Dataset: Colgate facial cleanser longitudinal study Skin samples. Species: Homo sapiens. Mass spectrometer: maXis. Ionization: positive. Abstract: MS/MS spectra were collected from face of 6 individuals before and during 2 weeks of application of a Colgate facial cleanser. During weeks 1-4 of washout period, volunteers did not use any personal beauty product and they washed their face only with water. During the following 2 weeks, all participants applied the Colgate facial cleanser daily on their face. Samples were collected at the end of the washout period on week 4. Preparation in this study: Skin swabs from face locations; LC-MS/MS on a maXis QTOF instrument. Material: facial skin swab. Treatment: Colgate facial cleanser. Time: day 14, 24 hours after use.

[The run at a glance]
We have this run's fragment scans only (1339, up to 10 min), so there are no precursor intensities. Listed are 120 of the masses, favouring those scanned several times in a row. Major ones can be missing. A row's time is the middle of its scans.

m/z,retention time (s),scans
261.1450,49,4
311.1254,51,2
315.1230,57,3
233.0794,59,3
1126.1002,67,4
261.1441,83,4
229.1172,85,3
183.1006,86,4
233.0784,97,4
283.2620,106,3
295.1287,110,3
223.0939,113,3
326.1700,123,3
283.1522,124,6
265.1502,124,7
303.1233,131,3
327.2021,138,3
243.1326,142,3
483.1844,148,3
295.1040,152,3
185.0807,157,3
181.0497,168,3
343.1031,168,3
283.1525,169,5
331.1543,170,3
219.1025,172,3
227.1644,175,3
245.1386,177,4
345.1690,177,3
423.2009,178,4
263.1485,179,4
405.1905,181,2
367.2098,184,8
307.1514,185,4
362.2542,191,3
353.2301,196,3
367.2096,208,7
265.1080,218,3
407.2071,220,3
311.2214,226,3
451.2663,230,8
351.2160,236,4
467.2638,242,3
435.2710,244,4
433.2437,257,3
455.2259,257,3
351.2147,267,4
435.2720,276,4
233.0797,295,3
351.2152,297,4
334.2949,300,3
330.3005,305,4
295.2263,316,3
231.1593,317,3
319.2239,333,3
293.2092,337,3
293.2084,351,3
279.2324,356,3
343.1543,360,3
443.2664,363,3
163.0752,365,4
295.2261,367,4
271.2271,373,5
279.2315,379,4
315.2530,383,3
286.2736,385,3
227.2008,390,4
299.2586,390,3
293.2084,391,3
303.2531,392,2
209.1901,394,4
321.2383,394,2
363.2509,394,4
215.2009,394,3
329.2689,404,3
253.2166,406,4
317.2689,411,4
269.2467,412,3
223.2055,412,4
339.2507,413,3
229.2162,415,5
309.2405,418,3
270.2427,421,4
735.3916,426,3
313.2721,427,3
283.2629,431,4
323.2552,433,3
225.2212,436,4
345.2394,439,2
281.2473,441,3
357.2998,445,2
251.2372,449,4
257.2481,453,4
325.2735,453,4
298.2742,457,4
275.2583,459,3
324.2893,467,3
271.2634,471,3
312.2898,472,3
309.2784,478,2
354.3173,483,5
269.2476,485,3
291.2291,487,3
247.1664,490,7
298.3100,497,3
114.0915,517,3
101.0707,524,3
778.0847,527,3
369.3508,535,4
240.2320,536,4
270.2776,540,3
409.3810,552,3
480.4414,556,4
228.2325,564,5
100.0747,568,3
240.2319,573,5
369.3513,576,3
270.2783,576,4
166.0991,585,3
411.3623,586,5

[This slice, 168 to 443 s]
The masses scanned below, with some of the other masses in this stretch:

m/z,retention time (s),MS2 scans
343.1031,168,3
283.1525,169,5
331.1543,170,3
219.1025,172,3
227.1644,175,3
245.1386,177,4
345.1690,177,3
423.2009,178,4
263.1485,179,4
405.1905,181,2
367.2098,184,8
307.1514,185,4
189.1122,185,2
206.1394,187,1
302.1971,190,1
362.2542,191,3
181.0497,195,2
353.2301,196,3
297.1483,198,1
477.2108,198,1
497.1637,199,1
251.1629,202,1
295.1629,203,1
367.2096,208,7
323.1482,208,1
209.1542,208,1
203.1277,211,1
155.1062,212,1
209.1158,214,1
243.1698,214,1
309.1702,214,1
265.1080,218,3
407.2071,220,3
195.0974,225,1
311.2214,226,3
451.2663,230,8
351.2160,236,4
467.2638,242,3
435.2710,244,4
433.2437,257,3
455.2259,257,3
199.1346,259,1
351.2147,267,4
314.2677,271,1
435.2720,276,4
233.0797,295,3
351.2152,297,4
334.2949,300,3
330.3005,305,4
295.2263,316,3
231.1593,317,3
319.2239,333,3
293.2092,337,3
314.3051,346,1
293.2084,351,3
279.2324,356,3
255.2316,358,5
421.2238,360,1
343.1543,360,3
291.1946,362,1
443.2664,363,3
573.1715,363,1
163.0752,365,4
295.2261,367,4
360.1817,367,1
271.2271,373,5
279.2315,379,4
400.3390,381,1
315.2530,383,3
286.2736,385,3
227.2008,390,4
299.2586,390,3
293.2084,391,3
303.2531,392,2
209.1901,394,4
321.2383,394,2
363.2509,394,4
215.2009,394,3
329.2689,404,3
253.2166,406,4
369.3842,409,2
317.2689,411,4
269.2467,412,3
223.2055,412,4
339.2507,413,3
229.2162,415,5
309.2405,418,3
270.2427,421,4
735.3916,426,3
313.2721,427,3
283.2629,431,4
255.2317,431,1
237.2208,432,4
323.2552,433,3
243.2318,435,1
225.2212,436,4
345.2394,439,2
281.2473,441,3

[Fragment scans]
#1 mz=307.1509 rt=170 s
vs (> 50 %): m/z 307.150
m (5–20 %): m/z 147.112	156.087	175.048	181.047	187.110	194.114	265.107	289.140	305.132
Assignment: Ion formula probably C15H24NaO5+.

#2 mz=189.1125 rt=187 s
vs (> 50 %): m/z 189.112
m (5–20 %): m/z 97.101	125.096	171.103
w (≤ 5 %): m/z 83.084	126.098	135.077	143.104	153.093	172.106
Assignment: The ion is C9H17O4+. A better scan would help confirm this.

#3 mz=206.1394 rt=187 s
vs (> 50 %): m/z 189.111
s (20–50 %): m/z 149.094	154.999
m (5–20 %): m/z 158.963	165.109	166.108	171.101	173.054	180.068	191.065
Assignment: [M+NH4]+ of C9H16O4, probably Azelaic acid, O=C(O)CCCCCCCC(=O)O. A better scan would help confirm this.
Possible structures for C9H16O4 [M+NH4]+ (probability): 0.78 Azelaic acid, O=C(O)CCCCCCCC(=O)O; 0.22 not listed
Annotated peaks: 166.108: C6H16NO4+ loss of C3H4; 171.101: C9H15O3+ loss of H2O + NH3; 189.111: C9H17O4+ loss of NH3

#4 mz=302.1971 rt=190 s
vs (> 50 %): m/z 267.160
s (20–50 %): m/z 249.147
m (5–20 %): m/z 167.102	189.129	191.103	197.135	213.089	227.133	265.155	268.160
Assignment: Ion formula probably C15H28NO5+.

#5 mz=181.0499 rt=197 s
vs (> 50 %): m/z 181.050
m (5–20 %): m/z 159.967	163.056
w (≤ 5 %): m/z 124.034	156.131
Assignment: Ion formula probably C9H9O4+. A better scan would help confirm this.

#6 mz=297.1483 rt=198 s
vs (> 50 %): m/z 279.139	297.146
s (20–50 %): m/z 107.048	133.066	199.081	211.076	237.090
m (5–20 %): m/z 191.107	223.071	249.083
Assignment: The ion is C19H21O3+.
Possible structures for C19H20O3 [M+H]+ (probability): 0.10 Cryptotanshinone, CC1COC2=C1C(=O)C(=O)c1c2ccc2c1CCCC2(C)C; 0.04 CC1CC2=C(O1)c1ccc3c(c1C(=O)C2=O)CCCC3(C)C; 0.86 not listed
Annotated peaks: 107.048: C7H7O+; 191.107: C12H15O2+; 211.076: C14H11O2+ loss of C5H10O; 237.090: C16H13O2+ loss of C3H8O; 279.139: C19H19O2+ loss of H2O; 297.146: precursor

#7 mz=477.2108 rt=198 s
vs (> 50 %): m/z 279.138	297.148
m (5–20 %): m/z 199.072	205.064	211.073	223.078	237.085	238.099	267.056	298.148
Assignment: Ion formula probably C25H33O9+.
Annotated peaks: 205.064: C15H9O+; 279.138: C19H19O2+; 297.148: C19H21O3+

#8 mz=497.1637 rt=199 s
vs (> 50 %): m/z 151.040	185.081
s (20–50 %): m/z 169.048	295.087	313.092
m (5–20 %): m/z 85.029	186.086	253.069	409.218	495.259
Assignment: Likely formula C23H28O12 ([M+H]+, ion C23H29O12+).
Possible structures for C23H28O12 [M+H]+ (probability): 0.15 COc1cc(C(=O)OCC2OC(Oc3cc(OC)c(OC)c(OC)c3)C(O)C(O)C2O)ccc1O; 0.85 not listed
Annotated peaks: 85.029: C4H5O2+; 151.040: C8H7O3+; 169.048: C8H9O4+; 185.081: C9H13O4+; 253.069: C12H13O6+; 313.092: C14H17O8+

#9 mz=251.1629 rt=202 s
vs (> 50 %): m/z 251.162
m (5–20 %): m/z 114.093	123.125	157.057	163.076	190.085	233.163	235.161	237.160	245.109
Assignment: The ion is C15H23O3+. A better scan would help confirm this.

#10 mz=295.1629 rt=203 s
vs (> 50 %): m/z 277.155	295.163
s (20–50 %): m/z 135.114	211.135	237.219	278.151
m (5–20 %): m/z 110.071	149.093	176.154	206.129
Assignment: Ion formula probably C15H23N2O4+. A better scan would help confirm this.

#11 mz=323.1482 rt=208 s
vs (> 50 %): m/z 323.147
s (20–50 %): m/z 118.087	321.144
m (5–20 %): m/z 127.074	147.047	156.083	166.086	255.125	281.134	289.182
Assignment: Ion formula probably C17H23O6+. The call may need more than this one scan.

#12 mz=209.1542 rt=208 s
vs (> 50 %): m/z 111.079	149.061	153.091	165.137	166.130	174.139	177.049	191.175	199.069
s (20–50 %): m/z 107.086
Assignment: Neutral losses: C4H8 to 153.091. By mass alone: 107.086 C8H11+.

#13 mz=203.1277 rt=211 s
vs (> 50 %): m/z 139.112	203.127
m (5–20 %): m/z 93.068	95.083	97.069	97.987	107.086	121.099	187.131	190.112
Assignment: Likely formula C10H18O4 ([M+H]+, ion C10H19O4+).

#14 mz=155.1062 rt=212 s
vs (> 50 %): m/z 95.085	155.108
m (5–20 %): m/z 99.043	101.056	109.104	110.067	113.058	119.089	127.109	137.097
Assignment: Neutral losses: C4H8 to 99.043, C2H4O2 to 95.085. Tentative formulas, best first: C9H15O2+ 0.85. Under C9H15O2+: assigned ions: 137.097 C9H13O+, 99.043 C5H7O2+, 95.085 C7H11+. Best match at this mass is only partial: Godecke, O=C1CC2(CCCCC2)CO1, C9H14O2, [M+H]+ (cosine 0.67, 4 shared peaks).

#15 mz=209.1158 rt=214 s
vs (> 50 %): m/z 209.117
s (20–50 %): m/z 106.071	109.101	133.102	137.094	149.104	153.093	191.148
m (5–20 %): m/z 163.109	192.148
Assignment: The ion is C12H17O3+. A better scan would help confirm this.

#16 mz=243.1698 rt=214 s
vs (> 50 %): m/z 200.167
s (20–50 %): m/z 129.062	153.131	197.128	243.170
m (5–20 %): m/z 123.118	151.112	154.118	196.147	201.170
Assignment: The ion is C12H23N2O3+. A better scan would help confirm this.

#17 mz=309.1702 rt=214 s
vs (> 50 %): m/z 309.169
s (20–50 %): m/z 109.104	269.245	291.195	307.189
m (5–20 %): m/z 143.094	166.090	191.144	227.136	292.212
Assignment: Ion formula probably C17H25O5+. The call may need more than this one scan. Some main peaks are unassigned, so the spectrum may be mixed.

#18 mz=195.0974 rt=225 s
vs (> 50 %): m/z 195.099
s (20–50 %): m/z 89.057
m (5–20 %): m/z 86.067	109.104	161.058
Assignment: Ion formula probably C9H16NaO3+. A better scan would help confirm this.

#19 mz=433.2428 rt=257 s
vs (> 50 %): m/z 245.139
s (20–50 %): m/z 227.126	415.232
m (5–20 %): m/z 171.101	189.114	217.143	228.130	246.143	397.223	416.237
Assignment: Ion formula probably C21H37O9+.
Annotated peaks: 171.101: C9H15O3+; 217.143: C11H21O4+; 227.126: C12H19O4+; 245.139: C12H21O5+; 397.223: C21H33O7+ loss of 2 H2O; 415.232: C21H35O8+ loss of H2O

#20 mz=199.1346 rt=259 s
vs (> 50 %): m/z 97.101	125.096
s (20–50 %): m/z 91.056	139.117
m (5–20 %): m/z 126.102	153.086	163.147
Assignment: The ion is C11H19O3+.
Annotated peaks: 97.101: C7H13+; 125.096: C8H13O+ loss of C3H6O2

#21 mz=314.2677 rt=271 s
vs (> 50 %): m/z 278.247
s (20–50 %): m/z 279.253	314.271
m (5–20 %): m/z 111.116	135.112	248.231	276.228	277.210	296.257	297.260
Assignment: The ion is C18H36NO3+.
Annotated peaks: 111.116: C8H15+; 278.247: C18H32NO+ loss of 2 H2O; 296.257: C18H34NO2+ loss of H2O; 314.271: precursor

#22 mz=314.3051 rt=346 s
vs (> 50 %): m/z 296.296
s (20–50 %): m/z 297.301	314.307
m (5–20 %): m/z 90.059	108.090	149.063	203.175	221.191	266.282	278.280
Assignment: Likely formula C19H39NO2 ([M+H]+, ion C19H40NO2+).
Possible structures for C19H39NO2 [M+H]+ (probability): 0.20 2-(methylamino)octadec-4-ene-1,3-diol, CCCCCCCCCCCCCC=CC(O)C(CO)NC; 0.80 not listed
Annotated peaks: 266.282: C18H36N+ loss of CH4O2; 296.296: C19H38NO+ loss of H2O; 314.307: precursor

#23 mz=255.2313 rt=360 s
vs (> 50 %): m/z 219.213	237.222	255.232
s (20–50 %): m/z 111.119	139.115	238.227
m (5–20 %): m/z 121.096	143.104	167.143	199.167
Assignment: The ion is C16H31O2+.

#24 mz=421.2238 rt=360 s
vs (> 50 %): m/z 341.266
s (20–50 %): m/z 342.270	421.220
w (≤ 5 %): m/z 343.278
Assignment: Likely 2-[2-(2-dodecoxyethoxy)ethoxy]ethyl hydrogen sulfate, CCCCCCCCCCCCOCCOCCOCCOS(=O)(=O)O or a close isomer (C18H38O7S, [M+Na]+).
Annotated peaks: 341.266: C18H38NaO4+ loss of SO3; 421.220: precursor

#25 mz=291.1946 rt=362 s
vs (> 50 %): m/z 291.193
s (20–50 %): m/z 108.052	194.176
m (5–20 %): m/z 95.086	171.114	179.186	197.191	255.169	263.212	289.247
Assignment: The ion is C16H28NaO3+. This ion alone may not settle the call.

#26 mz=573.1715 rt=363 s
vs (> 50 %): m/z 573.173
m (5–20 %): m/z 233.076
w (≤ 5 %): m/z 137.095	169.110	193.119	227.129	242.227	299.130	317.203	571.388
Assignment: The ion is C30H30NaO10+. This ion alone may not settle the call.

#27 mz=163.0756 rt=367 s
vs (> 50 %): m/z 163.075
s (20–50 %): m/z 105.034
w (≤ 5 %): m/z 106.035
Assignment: The ion is C10H11O2+. Possibly formed in the source.
Annotated peaks: 105.034: C7H5O+ loss of C3H6O; 163.075: precursor

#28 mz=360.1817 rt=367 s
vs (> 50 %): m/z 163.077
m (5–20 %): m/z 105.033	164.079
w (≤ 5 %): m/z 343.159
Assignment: The ion is C20H26NO5+. A better scan would help confirm this.

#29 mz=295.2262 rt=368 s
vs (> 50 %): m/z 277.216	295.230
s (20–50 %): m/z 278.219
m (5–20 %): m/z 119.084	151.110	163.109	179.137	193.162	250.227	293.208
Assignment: Neutral losses: H2O to 277.216.

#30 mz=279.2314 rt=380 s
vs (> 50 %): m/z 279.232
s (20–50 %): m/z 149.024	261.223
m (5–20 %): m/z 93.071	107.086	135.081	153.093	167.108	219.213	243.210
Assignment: The ion is C18H31O2+. Class: Fatty Acyls.
Annotated peaks: 93.071: C7H9+; 107.086: C8H11+; 135.081: C9H11O+; 167.108: C10H15O2+; 243.210: C18H27+ loss of 2 H2O; 261.223: C18H29O+ loss of H2O; 279.232: precursor

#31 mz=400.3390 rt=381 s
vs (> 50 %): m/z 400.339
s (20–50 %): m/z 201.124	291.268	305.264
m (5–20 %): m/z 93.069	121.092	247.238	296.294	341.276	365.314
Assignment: The ion is C23H46NO4+. A better scan would help confirm this.

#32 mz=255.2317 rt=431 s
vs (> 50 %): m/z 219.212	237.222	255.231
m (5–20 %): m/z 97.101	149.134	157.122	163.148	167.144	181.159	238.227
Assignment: The ion is C16H31O2+.
Annotated peaks: 97.101: C7H13+; 157.122: C9H17O2+ loss of C7H14; 167.144: C11H19O+ loss of C5H12O; 181.159: C12H21O+ loss of C4H10O; 219.212: C16H27+ loss of 2 H2O; 237.222: C16H29O+ loss of H2O; 255.231: precursor

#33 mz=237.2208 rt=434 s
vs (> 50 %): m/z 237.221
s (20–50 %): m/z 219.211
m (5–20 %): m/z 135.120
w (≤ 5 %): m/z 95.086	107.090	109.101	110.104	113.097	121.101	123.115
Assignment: The ion is C16H29O+.
Annotated peaks: 95.086: C7H11+; 109.101: C8H13+; 113.097: C7H13O+; 121.101: C9H13+; 123.115: C9H15+; 219.211: C16H27+ loss of H2O; 237.221: precursor

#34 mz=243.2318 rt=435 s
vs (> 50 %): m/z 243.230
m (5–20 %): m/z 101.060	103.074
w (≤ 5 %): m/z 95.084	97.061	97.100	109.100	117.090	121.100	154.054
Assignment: Likely formula C15H30O2 ([M+H]+, ion C15H31O2+).
Possible structures for C15H30O2 [M+H]+ (probability): 0.46 Methyl tetradecanoate, CCCCCCCCCCCCCC(=O)OC; 0.05 Tridecyl acetate, CCCCCCCCCCCCCOC(C)=O; 0.49 not listed
Annotated peaks: 97.100: C7H13+; 101.060: C5H9O2+; 103.074: C5H11O2+; 109.100: C8H13+; 117.090: C6H13O2+; 121.100: C9H13+; 243.230: precursor

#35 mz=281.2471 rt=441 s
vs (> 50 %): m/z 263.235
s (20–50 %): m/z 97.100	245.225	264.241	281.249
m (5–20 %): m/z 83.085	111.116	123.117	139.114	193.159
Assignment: The ion is C18H33O2+. Class: Fatty Acyls.
Annotated peaks: 83.085: C6H11+; 97.100: C7H13+; 111.116: C8H15+; 123.117: C9H15+; 193.159: C13H21O+ loss of C5H12O; 245.225: C18H29+ loss of 2 H2O; 263.235: C18H31O+ loss of H2O; 281.249: precursor

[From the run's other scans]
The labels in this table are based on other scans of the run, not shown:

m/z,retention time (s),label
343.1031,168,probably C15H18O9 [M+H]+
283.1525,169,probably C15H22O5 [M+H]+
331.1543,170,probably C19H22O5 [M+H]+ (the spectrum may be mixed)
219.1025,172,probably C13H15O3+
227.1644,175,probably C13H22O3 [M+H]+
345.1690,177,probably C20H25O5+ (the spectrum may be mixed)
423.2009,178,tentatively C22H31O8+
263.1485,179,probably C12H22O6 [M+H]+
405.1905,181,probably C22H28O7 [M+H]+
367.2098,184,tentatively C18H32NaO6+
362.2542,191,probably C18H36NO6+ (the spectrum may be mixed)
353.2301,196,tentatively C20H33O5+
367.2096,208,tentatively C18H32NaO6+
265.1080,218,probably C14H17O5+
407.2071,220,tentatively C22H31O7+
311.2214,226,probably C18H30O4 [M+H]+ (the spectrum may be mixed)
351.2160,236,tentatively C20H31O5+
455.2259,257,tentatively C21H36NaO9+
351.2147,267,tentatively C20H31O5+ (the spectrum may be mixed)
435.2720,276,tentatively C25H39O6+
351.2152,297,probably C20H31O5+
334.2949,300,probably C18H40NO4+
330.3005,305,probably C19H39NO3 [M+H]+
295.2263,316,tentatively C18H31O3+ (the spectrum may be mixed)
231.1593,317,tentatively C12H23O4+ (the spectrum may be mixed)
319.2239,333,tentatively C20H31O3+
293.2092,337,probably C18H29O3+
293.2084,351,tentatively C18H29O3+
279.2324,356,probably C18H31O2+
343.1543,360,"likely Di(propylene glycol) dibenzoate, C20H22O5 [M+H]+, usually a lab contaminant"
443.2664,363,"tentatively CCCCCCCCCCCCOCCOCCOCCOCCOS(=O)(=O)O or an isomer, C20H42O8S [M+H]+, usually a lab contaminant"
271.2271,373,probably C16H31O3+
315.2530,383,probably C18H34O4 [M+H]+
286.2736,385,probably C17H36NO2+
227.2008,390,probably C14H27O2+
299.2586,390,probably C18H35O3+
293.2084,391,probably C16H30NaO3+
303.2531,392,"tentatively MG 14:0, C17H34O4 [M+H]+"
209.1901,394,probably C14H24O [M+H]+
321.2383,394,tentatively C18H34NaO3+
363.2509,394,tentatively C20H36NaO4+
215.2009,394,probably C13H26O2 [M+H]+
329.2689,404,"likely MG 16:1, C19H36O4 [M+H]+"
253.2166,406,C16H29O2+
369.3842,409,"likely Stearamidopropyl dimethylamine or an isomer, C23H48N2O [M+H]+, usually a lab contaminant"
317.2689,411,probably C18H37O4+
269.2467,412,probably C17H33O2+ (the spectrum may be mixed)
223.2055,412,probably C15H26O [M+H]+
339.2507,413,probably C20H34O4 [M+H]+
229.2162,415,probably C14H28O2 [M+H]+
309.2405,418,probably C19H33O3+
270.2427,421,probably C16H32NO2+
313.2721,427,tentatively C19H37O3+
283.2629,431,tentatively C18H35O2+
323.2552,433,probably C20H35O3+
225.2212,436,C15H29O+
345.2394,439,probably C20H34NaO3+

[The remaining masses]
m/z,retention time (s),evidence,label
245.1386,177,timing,probably [M+H-H2O]+ of the molecule that gives 263.1485 (C12H22O6)
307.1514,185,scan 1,tentatively C15H24NaO5+
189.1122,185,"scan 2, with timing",probably [M+H]+ of the molecule that gives 206.1394 (likely Azelaic acid)
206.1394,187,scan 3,"likely Azelaic acid, C9H16O4 [M+NH4]+"
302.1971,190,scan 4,tentatively C15H28NO5+
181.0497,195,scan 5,tentatively C9H9O4+
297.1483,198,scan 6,C19H21O3+
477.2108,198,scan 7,tentatively C25H33O9+
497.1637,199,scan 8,probably C23H28O12 [M+H]+
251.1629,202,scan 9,probably C15H23O3+
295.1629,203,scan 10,tentatively C15H23N2O4+
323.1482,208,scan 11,tentatively C17H23O6+
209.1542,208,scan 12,unknown
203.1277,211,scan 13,probably C10H18O4 [M+H]+
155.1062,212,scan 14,unknown
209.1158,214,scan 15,probably C12H17O3+
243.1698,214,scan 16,probably C12H23N2O3+
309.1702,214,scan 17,tentatively C17H25O5+ (the spectrum may be mixed)
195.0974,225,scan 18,tentatively C9H16NaO3+
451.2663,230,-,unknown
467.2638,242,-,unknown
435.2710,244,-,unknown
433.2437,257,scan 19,tentatively C21H37O9+
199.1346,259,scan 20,C11H19O3+
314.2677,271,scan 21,C18H36NO3+
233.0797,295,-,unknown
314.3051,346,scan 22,probably C19H39NO2 [M+H]+
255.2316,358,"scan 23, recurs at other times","probably C16H31O2+ (perhaps background, or a peak's tail)"
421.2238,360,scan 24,"likely 2-[2-(2-dodecoxyethoxy)ethoxy]ethyl hydrogen sulfate or an isomer, C18H38O7S [M+Na]+, usually a lab contaminant"
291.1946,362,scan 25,probably C16H28NaO3+
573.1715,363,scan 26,probably C30H30NaO10+
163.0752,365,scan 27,C10H11O2+
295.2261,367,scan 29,unknown
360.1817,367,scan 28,probably C20H26NO5+
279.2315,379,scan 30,C18H31O2+
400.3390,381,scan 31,probably C23H46NO4+
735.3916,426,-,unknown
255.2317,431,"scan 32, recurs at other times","C16H31O2+ (perhaps background, or a peak's tail)"
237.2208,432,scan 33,C16H29O+
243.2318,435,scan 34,probably C15H30O2 [M+H]+
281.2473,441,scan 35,C18H33O2+

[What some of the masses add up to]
- At 179 s, 2 masses probably come from one molecule, C12H22O6: 263.1485 [M+H]+ and 245.1386 [M+H-H2O]+.
- At 187 s, 2 masses probably come from one molecule, likely Azelaic acid (C9H16O4): 206.1394 [M+NH4]+ and 189.1122 [M+H]+.